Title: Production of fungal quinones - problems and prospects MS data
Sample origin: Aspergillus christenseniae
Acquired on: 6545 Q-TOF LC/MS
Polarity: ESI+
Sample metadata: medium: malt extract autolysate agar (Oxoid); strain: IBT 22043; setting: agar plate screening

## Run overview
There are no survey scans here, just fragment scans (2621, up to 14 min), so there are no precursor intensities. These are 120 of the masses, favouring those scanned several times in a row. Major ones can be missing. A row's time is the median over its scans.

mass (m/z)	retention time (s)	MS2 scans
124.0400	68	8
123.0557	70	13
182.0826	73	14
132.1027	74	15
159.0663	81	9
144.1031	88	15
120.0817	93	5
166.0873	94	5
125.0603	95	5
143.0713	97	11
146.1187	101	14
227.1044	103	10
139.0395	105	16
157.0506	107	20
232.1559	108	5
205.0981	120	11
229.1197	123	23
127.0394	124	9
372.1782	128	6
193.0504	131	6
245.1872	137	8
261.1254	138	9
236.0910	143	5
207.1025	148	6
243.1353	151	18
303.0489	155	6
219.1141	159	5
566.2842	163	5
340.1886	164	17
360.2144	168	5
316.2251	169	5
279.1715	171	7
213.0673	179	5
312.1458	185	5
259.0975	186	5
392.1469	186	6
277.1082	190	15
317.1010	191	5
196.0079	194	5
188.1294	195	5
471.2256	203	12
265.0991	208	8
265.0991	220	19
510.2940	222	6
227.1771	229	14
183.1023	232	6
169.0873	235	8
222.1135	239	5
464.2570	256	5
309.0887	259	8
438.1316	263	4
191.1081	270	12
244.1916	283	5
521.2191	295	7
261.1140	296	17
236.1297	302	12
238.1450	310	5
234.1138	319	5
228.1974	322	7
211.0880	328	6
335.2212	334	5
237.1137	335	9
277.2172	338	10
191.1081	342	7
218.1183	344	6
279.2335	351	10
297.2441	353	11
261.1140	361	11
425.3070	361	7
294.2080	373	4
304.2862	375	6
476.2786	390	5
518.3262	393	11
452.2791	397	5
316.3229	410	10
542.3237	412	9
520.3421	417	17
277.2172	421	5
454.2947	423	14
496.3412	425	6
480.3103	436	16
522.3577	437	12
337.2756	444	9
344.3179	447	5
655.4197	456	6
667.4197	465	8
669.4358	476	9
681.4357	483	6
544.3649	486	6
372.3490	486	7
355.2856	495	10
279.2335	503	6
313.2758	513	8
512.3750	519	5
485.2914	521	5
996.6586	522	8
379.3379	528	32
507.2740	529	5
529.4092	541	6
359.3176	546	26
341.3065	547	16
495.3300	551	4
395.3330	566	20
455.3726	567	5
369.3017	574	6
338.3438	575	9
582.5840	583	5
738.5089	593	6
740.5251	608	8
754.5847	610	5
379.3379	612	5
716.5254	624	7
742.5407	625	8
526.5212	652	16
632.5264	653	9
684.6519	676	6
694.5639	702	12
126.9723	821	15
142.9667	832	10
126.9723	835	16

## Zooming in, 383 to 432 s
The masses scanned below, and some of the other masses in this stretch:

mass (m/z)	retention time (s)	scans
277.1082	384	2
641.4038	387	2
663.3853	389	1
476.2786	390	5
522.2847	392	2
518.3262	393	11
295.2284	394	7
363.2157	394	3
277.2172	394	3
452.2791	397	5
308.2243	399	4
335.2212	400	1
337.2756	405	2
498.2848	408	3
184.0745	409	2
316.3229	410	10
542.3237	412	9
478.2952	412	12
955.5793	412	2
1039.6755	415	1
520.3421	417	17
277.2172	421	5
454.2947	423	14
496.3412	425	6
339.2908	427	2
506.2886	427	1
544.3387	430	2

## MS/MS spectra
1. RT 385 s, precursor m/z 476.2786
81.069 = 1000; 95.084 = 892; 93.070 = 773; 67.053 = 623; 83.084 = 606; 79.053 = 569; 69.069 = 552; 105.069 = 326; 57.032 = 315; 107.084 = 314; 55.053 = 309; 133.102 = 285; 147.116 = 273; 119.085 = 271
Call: A weak lead: LPE 18:3, C23H42NO7P, [M+H]+. A better scan would help confirm this. Estimated probability 0.57.
Assigned peaks: 55.053: C4H7+; 57.032: C3H5O+; 69.069: C5H9+; 79.053: C6H7+; 81.069: C6H9+; 83.084: C6H11+; 93.070: C7H9+; 105.069: C8H9+; 107.084: C8H11+; 119.085: C9H11+; 147.116: C11H15+

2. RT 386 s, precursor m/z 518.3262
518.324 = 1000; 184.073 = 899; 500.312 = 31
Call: Ion formula C26H49NO7P+; adduct and structure open. A better scan would help confirm this.

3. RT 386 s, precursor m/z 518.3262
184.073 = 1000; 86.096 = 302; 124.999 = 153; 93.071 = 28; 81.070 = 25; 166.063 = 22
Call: Ion formula C26H49NO7P+; adduct and structure open.

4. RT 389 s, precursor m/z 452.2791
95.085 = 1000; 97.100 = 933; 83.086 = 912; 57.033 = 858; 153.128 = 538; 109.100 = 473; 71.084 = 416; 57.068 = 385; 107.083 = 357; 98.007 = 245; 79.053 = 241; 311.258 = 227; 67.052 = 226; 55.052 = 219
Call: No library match. No confident formula. Low-mass fragments fit 109.100 C8H13+, 97.100 C7H13+, 95.085 C7H11+, 83.086 C6H11+, 79.053 C6H7+, 71.084 C5H11+, 57.033 C3H5O+.

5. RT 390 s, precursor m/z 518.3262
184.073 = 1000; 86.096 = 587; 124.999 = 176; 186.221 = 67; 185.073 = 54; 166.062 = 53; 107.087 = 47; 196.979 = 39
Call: C26H49NO7P+; most likely C26H48NO7P as [M+H]+. No structure assigned. Estimated probability 0.76. Likely class: Glycerophospholipids.
Assigned peaks: 86.096: C5H12N+; 124.999: C2H6O4P+; 166.062: C5H13NO3P+; 184.073: C5H15NO4P+; 186.221: C12H28N+

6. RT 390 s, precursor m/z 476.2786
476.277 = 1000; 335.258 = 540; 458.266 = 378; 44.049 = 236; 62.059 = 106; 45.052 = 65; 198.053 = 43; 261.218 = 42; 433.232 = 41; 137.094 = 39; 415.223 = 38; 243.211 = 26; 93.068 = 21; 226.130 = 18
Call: C23H43NO7P+; most likely C23H42NO7P as [M+H]+. No structure assigned. Estimated probability 0.82. Likely class: Glycerophospholipids.
Assigned peaks: 44.049: C2H6N+; 62.059: C2H8NO+; 198.053: C12H8NO2+; 261.218: C18H29O+; 415.223: C21H36O6P+ (C2H7NO lost); 433.232: C21H38O7P+ (C2H5N lost); 458.266: C23H41NO6P+ (H2O lost); 476.277: C23H43NO7P+ precursor

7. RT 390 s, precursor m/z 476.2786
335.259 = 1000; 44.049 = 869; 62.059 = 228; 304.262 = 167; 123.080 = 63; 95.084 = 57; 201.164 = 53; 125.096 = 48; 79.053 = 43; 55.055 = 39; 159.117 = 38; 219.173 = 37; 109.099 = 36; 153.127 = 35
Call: Ion formula C23H43NO7P+; adduct and structure open. Estimated probability 0.99. Likely class: Glycerophospholipids.
Assigned peaks: 44.049: C2H6N+; 62.059: C2H8NO+; 79.053: C6H7+; 95.084: C7H11+; 123.080: C8H11O+; 125.096: C8H13O+; 304.262: C20H34NO+

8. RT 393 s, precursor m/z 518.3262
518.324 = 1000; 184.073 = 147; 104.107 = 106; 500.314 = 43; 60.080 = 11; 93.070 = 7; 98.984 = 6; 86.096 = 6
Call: Level 3: LPC 18:3 | C26H48NO7P | [M+H]+.
Assigned peaks: 60.080: C3H10N+; 86.096: C5H12N+; 93.070: C7H9+; 98.984: H4O4P+; 104.107: C5H14NO+; 184.073: C5H15NO4P+; 518.324: C26H49NO7P+ precursor

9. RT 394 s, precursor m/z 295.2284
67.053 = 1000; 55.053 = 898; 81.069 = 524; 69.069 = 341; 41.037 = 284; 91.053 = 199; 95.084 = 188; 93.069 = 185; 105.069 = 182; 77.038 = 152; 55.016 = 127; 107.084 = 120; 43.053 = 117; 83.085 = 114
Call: Ion formula C18H31O3+; adduct and structure open. Estimated probability 1.00.
Assigned peaks: 43.053: C3H7+; 55.053: C4H7+; 69.069: C5H9+; 77.038: C6H5+; 81.069: C6H9+; 83.085: C6H11+; 91.053: C7H7+; 93.069: C7H9+; 95.084: C7H11+; 105.069: C8H9+

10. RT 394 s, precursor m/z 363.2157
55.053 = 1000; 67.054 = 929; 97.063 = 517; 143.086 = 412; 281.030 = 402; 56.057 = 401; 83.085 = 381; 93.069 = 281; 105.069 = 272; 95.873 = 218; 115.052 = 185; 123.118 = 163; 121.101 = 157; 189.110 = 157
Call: Ion formula C19H32NaO5+; adduct and structure open. This ion alone may not settle the call. Estimated probability 0.95.
Assigned peaks: 55.053: C4H7+; 67.054: C5H7+; 83.085: C6H11+; 93.069: C7H9+; 105.069: C8H9+; 121.101: C9H13+; 189.110: C9H17O4+

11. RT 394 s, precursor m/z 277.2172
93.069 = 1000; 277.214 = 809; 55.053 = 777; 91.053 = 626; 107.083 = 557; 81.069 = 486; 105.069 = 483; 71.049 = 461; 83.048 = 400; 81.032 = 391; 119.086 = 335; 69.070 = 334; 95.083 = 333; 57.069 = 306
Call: Ion formula C18H29O2+; adduct and structure open. Estimated probability 0.99.
Assigned peaks: 55.053: C4H7+; 57.069: C4H9+; 69.070: C5H9+; 71.049: C4H7O+; 81.069: C6H9+; 83.048: C5H7O+; 91.053: C7H7+; 93.069: C7H9+; 105.069: C8H9+; 119.086: C9H11+; 277.214: C18H29O2+ precursor

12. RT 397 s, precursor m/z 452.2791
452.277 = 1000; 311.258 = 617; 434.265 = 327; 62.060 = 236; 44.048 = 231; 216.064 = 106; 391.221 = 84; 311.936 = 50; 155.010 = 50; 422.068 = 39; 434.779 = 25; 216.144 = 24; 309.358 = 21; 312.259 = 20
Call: Level 3: LPE 16:1 | C21H42NO7P | [M+H]+.
Assigned peaks: 44.048: C2H6N+; 62.060: C2H8NO+; 391.221: C19H36O6P+ (C2H7NO lost); 434.265: C21H41NO6P+ (H2O lost); 452.277: C21H43NO7P+ precursor

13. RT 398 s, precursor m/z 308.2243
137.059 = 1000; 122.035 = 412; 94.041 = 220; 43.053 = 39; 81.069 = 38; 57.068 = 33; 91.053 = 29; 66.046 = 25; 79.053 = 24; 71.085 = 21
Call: Putatively Dihydrocapsaicin (C18H29NO3, [M+H]+): COc1cc(CNC(=O)CCCCCCC(C)C)ccc1O Ambiguous: n-vanillyldecanamide (CCCCCCCCCC(=O)NCc1ccc(O)c(OC)c1) fits too. (Benzenoids > Phenols).
Assigned peaks: 43.053: C3H7+; 79.053: C6H7+; 81.069: C6H9+; 91.053: C7H7+; 94.041: C6H6O+•; 122.035: C7H6O2+•; 137.059: C8H9O2+

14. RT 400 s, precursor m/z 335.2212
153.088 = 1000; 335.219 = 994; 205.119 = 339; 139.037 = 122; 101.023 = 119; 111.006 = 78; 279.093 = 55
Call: Ion formula probably C18H32NaO4+. Estimated probability 0.71.
Assigned peaks: 101.023: C4H5O3+; 139.037: C7H7O3+; 153.088: C7H14NaO2+; 205.119: C11H18NaO2+; 335.219: C18H32NaO4+ precursor

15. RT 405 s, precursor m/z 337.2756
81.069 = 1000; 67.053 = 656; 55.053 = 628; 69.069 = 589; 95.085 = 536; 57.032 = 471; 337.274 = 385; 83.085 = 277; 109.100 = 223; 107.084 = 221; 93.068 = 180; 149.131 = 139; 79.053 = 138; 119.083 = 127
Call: Ion formula C21H37O3+; adduct and structure open. Possibly formed in the source. Estimated probability 1.00.
Assigned peaks: 55.053: C4H7+; 57.032: C3H5O+; 67.053: C5H7+; 69.069: C5H9+; 79.053: C6H7+; 81.069: C6H9+; 83.085: C6H11+; 93.068: C7H9+; 95.085: C7H11+; 107.084: C8H11+; 109.100: C8H13+; 149.131: C11H17+; 337.274: C21H37O3+ precursor

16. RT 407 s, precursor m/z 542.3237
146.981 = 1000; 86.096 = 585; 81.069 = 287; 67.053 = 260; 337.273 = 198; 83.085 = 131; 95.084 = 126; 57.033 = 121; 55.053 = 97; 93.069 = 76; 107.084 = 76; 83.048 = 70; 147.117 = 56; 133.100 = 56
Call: Probably LPC 18:2, C26H50NO7P, as [M+Na]+. Estimated probability 0.80.
Assigned peaks: 57.033: C3H5O+; 67.053: C5H7+; 81.069: C6H9+; 83.048: C5H7O+; 83.085: C6H11+; 86.096: C5H12N+; 93.069: C7H9+; 133.100: C10H13+; 146.981: C2H5NaO4P+; 147.117: C11H15+

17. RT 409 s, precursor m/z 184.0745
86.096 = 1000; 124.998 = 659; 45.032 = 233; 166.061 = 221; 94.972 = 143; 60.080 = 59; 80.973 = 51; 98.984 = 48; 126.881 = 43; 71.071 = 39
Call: Ion formula C5H15NO4P+; adduct and structure open. Possibly formed in the source. Estimated probability 1.00.
Assigned peaks: 60.080: C3H10N+; 80.973: H2O3P+; 86.096: C5H12N+ (H3PO4 lost); 98.984: H4O4P+ (C5H11N lost); 124.998: C2H6O4P+ (C3H9N lost); 166.061: C5H13NO3P+ (H2O lost)

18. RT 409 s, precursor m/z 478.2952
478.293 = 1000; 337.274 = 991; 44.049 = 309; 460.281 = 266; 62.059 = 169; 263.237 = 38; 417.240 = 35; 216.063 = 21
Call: [M+H]+ of LPE 18:2, C23H44NO7P (rule-based lipid annotation).
Assigned peaks: 44.049: C2H6N+; 62.059: C2H8NO+; 460.281: C23H43NO6P+ (H2O lost); 478.293: C23H45NO7P+ precursor

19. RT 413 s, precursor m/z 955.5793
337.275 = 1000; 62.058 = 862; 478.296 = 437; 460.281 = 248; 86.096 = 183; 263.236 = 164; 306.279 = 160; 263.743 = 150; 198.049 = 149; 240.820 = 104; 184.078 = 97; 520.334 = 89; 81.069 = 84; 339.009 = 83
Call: Elutes with scan 18, and together they fit one molecule, C23H44NO7P, as [M+H]+ there and [2M+H]+ here. So this ion is probably C46H89N2O14P2+.
Assigned peaks: 81.069: C6H9+; 86.096: C5H12N+; 263.236: C18H31O+; 306.279: C20H36NO+

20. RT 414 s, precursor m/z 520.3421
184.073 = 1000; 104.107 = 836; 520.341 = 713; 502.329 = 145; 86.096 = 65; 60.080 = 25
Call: Comes out with scan 16, and the two masses fit one molecule, C26H50NO7P, as [M+Na]+ there and [M+H]+ here. Lipid: LPC 18:2 (C26H50NO7P, [M+H]+).
Assigned peaks: 86.096: C5H12N+; 104.107: C5H14NO+; 520.341: C26H51NO7P+ precursor

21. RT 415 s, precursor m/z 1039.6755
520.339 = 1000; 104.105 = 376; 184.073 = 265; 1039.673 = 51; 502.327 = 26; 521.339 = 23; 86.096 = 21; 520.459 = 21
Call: Appears at about the same time as scan 16, and together they fit one molecule, C26H50NO7P, as [M+Na]+ there and [2M+H]+ here. That would make the ion C52H101N2O14P2+.

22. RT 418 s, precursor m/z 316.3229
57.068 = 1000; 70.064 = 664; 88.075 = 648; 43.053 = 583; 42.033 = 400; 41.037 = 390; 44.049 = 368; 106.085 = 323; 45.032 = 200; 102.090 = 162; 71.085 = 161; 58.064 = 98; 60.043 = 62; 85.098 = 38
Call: C19H42NO2+; most likely C19H41NO2 as [M+H]+. No structure assigned. Estimated probability 0.94. Likely class: Organonitrogen compounds.
Chance of each structure for C19H41NO2 [M+H]+: 44% 2-[2-hydroxyethyl(pentadecyl)amino]ethanol, CCCCCCCCCCCCCCCN(CCO)CCO; 4% 2-[2-hydroxyethyl(13-methyltetradecyl)amino]ethanol, CC(C)CCCCCCCCCCCCN(CCO)CCO; 52% not listed
Assigned peaks: 41.037: C3H5+; 42.033: C2H4N+; 43.053: C3H7+; 44.049: C2H6N+; 57.068: C4H9+; 58.064: C3H8N+; 60.043: C2H6NO+; 70.064: C4H8N+; 71.085: C5H11+; 88.075: C4H10NO+; 102.090: C5H12NO+; 106.085: C4H12NO2+

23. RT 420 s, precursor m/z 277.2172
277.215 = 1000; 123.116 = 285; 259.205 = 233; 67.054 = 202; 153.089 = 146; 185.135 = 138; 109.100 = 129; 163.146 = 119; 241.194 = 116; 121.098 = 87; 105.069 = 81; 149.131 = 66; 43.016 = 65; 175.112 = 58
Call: Ion formula C18H29O2+; adduct and structure open. Estimated probability 0.99.
Assigned peaks: 67.054: C5H7+; 105.069: C8H9+; 109.100: C8H13+; 123.116: C9H15+; 149.131: C11H17+; 153.089: C9H13O2+; 241.194: C18H25+ (2 H2O lost); 259.205: C18H27O+ (H2O lost); 277.215: C18H29O2+ precursor

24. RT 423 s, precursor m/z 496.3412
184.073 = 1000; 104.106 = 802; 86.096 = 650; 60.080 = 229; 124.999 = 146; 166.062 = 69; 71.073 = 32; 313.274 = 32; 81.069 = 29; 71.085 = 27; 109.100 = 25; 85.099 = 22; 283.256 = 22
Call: lysophosphatidylcholine; LPC 16:0; C24H50NO7P; [M+H]+.
Assigned peaks: 60.080: C3H10N+; 86.096: C5H12N+; 104.106: C5H14NO+; 124.999: C2H6O4P+; 166.062: C5H13NO3P+

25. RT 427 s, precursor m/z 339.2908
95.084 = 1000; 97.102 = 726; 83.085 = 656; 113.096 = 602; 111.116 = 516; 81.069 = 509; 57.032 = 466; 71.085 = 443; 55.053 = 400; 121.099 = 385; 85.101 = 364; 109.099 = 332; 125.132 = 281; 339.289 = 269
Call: C21H39O3+; most likely C21H40O4 as [M+H-H2O]+. No structure assigned. Estimated probability 0.78. Likely class: Glycerolipids.
Assigned peaks: 55.053: C4H7+; 57.032: C3H5O+; 71.085: C5H11+; 81.069: C6H9+; 83.085: C6H11+; 85.101: C6H13+; 95.084: C7H11+; 109.099: C8H13+; 111.116: C8H15+; 113.096: C7H13O+; 121.099: C9H13+; 125.132: C9H17+; 339.289: C21H39O3+ precursor

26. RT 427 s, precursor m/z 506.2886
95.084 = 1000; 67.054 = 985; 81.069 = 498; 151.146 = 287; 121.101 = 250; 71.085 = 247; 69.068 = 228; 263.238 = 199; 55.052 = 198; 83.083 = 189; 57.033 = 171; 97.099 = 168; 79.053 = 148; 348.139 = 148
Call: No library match. Candidate ion formulas, none certain: C22H46NNaO8P+ 0.13. Low-mass fragments fit 121.101 C9H13+, 95.084 C7H11+, 81.069 C6H9+, 79.053 C6H7+, 71.085 C5H11+, 67.054 C5H7+, 57.033 C3H5O+.

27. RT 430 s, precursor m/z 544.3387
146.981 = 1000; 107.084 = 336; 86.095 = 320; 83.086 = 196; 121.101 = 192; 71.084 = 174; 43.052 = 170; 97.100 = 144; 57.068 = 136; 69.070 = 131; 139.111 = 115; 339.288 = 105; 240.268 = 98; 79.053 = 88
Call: C26H52NNaO7P+; most likely C26H52NO7P as [M+Na]+. No structure assigned. Estimated probability 0.91. Likely class: Glycerophospholipids. A better scan would help confirm this.
Assigned peaks: 69.070: C5H9+; 71.084: C5H11+; 79.053: C6H7+; 83.086: C6H11+; 86.095: C5H12N+; 97.100: C7H13+; 107.084: C8H11+; 121.101: C9H13+; 139.111: C9H15O+; 146.981: C2H5NaO4P+; 240.268: C16H34N+; 339.288: C21H39O3+

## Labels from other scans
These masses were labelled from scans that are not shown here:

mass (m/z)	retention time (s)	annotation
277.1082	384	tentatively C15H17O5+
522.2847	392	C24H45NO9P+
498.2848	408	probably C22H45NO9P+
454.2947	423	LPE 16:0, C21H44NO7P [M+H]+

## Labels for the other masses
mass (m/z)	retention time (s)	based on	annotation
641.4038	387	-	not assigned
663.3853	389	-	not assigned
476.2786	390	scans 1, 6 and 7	tentatively LPE 18:3, C23H42NO7P [M+H]+
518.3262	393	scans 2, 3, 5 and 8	LPC 18:3, C26H48NO7P [M+H]+
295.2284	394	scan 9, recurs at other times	C18H31O3+ (perhaps background, or a peak's tail)
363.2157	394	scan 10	probably C19H32NaO5+
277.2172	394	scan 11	C18H29O2+
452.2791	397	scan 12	LPE 16:1, C21H42NO7P [M+H]+
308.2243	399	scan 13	putatively Dihydrocapsaicin or an isomer, C18H29NO3 [M+H]+
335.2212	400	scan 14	tentatively C18H32NaO4+
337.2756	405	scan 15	C21H37O3+
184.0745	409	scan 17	C5H15NO4P+
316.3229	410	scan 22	probably C19H41NO2 [M+H]+
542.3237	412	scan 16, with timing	probably [M+Na]+ of the molecule that gives 520.3421 (LPC 18:2)
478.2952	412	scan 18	LPE 18:2, C23H44NO7P [M+H]+
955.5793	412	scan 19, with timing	probably [2M+H]+ of the molecule that gives 478.2952 (LPE 18:2)
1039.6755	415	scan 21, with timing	probably [2M+H]+ of the molecule that gives 520.3421 (LPC 18:2)
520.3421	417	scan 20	LPC 18:2, C26H50NO7P [M+H]+
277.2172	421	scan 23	C18H29O2+
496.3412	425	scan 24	LPC 16:0, C24H50NO7P [M+H]+
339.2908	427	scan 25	probably C21H40O4 [M+H-H2O]+
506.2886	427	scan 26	not assigned
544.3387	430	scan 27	probably C26H52NO7P [M+Na]+

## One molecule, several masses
- At 412 s, 2 masses probably come from one molecule, LPE 18:2 (C23H44NO7P): 478.2952 [M+H]+ and 955.5793 [2M+H]+.
- At 417 s, 3 masses probably come from one molecule, LPC 18:2 (C26H50NO7P): 520.3421 [M+H]+, 542.3237 [M+Na]+ and 1039.6755 [2M+H]+.